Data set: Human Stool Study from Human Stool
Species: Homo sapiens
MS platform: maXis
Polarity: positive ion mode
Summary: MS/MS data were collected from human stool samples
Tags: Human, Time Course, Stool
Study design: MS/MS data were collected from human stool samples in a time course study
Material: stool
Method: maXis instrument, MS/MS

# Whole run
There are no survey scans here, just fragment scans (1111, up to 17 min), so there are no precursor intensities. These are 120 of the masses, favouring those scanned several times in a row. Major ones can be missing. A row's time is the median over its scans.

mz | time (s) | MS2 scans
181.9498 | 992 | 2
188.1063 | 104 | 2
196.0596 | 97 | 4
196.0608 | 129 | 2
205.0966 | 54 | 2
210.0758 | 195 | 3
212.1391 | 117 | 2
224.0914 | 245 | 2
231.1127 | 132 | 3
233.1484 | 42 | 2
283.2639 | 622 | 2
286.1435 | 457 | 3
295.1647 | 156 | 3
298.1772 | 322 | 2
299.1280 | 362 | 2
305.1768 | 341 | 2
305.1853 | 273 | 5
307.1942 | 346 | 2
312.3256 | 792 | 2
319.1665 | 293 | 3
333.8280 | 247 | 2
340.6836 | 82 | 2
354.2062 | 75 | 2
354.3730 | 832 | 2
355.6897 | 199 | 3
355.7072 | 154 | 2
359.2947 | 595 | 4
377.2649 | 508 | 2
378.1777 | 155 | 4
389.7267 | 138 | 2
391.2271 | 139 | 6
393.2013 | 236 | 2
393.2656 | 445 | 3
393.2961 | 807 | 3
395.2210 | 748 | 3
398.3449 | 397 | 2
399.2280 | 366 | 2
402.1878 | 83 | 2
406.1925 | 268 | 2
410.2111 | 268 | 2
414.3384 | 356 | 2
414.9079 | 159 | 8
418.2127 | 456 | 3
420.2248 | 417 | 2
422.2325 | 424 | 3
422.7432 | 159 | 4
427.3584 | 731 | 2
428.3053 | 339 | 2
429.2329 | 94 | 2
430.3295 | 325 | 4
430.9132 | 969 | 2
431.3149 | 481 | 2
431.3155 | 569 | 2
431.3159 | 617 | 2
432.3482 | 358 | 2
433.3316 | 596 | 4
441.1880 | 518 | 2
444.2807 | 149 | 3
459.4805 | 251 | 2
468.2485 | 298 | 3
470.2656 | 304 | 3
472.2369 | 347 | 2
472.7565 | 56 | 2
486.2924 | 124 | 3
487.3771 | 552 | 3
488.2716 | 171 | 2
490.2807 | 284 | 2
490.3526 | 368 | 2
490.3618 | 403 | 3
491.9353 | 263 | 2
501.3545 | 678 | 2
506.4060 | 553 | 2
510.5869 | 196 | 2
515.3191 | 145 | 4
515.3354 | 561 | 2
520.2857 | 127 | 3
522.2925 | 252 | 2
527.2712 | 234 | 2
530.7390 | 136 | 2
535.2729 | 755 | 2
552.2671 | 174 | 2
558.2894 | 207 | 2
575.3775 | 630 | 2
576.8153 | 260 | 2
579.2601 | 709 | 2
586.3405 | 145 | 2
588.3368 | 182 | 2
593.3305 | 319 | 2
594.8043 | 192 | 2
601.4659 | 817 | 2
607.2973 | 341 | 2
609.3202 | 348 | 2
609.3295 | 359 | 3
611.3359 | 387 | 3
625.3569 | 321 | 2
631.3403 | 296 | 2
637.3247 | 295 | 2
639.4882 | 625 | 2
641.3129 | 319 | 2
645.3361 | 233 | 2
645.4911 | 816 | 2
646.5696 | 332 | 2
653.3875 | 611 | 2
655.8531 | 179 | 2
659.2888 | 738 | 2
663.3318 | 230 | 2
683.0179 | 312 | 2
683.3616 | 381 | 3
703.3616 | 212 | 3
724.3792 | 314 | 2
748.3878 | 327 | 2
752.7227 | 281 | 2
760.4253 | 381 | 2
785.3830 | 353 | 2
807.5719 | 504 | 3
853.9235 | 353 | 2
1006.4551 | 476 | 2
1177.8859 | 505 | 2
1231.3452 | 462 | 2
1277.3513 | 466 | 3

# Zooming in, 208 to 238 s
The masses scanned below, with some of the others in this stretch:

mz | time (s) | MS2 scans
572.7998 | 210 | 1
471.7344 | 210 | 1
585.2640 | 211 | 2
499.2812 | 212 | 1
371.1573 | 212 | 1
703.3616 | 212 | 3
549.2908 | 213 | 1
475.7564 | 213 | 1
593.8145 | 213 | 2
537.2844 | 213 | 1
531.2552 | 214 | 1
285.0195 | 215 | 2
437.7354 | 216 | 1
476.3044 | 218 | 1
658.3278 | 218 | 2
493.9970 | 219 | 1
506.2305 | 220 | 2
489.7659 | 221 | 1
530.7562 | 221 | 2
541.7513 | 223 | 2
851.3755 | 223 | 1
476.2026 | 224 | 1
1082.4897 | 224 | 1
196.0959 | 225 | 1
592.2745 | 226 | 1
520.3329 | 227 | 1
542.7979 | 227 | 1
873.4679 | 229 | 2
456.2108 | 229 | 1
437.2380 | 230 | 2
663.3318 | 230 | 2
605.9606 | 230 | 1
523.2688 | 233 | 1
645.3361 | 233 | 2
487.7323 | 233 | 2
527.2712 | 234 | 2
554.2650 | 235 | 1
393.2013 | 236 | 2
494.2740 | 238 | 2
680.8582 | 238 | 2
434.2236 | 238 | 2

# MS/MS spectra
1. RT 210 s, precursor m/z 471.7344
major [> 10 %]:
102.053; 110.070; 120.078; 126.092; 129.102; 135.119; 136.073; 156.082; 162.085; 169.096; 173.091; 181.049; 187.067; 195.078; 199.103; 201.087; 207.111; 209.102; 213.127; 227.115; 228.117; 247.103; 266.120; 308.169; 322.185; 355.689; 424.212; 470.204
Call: By mass alone: 126.092 C7H12NO+, 102.053 C4H8NO2+.

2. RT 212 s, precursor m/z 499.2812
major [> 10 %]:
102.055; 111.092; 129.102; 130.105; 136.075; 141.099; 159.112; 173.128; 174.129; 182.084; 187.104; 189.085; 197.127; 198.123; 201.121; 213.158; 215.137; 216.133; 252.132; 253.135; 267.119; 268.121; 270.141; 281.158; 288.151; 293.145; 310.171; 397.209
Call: By mass alone: 111.092 C6H11N2+, 102.055 C4H8NO2+.

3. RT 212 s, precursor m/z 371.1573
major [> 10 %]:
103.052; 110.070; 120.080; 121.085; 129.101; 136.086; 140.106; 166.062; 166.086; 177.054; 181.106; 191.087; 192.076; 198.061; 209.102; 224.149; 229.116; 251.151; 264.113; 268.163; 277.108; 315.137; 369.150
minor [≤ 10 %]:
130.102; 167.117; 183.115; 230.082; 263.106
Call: Mass differences fit C6H10O5 to 209.102. Ion formula probably C18H24N2NaO5+. Another ion of the same compound would help confirm this.

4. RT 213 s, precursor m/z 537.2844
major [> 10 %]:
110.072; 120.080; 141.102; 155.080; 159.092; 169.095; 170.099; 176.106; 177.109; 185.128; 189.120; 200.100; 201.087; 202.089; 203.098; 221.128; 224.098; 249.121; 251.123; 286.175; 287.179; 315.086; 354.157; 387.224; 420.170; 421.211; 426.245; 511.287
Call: Not annotated.

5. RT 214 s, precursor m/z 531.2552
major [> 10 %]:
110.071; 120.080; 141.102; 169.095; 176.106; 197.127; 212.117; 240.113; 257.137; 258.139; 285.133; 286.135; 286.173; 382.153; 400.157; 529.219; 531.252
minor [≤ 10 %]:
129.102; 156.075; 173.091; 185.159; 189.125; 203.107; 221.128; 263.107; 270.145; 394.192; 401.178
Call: Formula candidates: C24H39N2O11+, score 0.15.

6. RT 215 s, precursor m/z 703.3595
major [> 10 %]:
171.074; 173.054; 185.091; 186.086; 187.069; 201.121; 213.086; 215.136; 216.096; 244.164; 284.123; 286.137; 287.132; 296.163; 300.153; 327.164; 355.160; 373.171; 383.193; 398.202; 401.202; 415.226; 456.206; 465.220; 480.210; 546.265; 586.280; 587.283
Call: Ion C29H51N8O12+, likely [M+H]+ of C29H50N8O12; structure open. A better scan would help confirm this.

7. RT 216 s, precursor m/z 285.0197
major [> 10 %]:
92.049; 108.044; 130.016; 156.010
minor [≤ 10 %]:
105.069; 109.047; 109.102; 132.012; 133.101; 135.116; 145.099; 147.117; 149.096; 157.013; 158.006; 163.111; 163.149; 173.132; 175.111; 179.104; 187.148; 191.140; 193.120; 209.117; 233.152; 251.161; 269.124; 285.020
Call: Likely Sulfachloropyridazine, Nc1ccc(S(=O)(=O)Nc2ccc(Cl)nn2)cc1 (C10H9ClN4O2S, [M+H]+). Likely class: Benzene and substituted derivatives.
Possible structures for C10H9ClN4O2S [M+H]+ (probability):
  Sulfachloropyridazine, Nc1ccc(S(=O)(=O)Nc2ccc(Cl)nn2)cc1 0.87
  Sulfaclozine, Nc1ccc(S(=O)(=O)Nc2cncc(Cl)n2)cc1 0.04
  not listed 0.09

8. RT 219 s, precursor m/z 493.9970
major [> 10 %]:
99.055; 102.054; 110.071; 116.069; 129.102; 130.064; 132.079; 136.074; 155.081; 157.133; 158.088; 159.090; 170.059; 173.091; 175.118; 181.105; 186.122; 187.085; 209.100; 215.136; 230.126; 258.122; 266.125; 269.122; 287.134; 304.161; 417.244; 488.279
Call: By mass alone: 116.069 C5H10NO2+, 102.054 C4H8NO2+.

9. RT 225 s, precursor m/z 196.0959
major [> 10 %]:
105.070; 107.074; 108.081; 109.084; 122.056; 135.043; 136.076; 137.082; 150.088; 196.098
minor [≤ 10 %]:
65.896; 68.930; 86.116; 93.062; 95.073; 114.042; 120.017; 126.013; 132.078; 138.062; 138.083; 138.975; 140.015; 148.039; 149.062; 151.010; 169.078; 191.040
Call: Mass differences fit C2H4O2 to 136.076. Ion C10H14NO3+, likely [M+H]+ of C10H13NO3; structure open.

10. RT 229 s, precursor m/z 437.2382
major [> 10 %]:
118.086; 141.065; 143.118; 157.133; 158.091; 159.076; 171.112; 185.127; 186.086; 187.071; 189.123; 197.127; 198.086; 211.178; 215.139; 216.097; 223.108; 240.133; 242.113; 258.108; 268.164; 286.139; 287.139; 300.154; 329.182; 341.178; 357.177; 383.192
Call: By mass alone: 118.086 C5H12NO2+.

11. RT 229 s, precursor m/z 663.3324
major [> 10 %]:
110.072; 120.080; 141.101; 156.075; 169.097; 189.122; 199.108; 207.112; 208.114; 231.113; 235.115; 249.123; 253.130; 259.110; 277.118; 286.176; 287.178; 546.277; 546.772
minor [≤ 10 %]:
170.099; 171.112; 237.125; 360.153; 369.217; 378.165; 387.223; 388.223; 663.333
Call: Ion C31H47N6O10+, likely [M+H]+ of C31H46N6O10; structure open. Likely class: Polypeptides.
Possible structures for C31H46N6O10 [M+H]+ (probability):
  CC(NC(=O)C1CCCN1C(=O)C(NC(=O)C(Cc1ccccc1)NC(=O)C(N)CCC(=O)O)C(C)O)C(=O)NC(C(=O)O)C(C)C (in silico) 0.19
  not listed 0.81

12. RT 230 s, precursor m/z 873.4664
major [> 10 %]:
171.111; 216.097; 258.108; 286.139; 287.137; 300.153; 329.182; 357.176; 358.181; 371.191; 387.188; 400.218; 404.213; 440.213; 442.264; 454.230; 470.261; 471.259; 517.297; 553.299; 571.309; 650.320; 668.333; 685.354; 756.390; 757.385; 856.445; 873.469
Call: Mass differences fit NH3 to 856.445.

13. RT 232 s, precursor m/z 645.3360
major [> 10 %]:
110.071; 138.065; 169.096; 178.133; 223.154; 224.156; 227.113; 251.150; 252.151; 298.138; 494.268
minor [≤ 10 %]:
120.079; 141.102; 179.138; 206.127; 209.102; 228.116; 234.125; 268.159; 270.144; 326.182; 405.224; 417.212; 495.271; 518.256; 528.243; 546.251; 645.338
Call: Ion formula probably C30H45N8O8+.

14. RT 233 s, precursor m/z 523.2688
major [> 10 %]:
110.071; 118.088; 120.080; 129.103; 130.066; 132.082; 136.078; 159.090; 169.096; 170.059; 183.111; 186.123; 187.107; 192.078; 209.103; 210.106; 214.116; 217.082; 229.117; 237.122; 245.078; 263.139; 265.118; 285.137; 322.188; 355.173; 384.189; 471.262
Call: By mass alone: 118.088 C5H12NO2+.

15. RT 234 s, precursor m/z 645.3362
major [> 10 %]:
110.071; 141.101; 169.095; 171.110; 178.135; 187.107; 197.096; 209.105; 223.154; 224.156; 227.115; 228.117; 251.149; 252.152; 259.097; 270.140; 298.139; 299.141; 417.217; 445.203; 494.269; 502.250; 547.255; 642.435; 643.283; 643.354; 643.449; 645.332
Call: Ion formula probably C30H45N8O8+.

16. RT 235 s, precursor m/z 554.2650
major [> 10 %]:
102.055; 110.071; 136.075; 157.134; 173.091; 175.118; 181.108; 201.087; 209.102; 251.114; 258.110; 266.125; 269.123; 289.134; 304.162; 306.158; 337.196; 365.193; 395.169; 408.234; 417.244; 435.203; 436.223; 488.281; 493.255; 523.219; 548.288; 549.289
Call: Mass differences fit CH5N to 523.219. By mass alone: 102.055 C4H8NO2+.

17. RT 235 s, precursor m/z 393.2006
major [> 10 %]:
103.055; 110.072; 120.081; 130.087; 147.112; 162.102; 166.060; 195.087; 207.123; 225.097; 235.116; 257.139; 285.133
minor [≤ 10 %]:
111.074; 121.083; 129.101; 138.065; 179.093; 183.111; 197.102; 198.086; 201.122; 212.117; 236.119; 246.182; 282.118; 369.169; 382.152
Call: Formula candidates: C20H29N2O6+, score 0.17.

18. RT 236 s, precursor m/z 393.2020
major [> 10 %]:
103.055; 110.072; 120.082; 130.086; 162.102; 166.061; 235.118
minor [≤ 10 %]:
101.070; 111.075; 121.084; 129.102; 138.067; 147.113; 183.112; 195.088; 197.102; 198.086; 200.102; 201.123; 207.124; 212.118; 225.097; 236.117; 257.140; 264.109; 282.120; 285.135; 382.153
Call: Formula candidates: C20H29N2O6+, score 0.11.

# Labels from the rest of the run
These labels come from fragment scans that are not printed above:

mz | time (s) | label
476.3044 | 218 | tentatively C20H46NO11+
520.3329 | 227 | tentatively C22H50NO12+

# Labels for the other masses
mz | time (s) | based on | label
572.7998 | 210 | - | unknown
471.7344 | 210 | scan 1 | unknown
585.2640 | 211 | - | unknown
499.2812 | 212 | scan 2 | unknown
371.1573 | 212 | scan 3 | tentatively C18H24N2NaO5+
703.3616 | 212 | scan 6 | probably C29H50N8O12 [M+H]+
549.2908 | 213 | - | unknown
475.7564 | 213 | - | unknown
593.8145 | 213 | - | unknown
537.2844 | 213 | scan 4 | unknown
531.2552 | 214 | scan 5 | unknown
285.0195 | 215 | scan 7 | likely Sulfachloropyridazine, C10H9ClN4O2S [M+H]+, often an added standard
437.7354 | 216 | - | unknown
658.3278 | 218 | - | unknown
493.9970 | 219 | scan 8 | unknown
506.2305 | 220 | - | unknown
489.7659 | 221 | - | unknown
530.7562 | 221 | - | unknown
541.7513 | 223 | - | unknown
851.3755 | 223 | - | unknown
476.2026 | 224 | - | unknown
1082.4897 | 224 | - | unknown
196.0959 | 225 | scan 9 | probably C10H13NO3 [M+H]+
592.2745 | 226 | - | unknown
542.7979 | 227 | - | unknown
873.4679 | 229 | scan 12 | unknown
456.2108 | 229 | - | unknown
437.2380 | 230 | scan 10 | unknown
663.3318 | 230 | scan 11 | probably C31H46N6O10 [M+H]+
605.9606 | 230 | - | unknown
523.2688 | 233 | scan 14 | unknown
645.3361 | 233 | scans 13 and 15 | tentatively C30H45N8O8+
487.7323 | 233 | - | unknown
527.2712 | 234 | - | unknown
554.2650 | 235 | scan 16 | unknown
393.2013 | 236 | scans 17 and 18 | unknown
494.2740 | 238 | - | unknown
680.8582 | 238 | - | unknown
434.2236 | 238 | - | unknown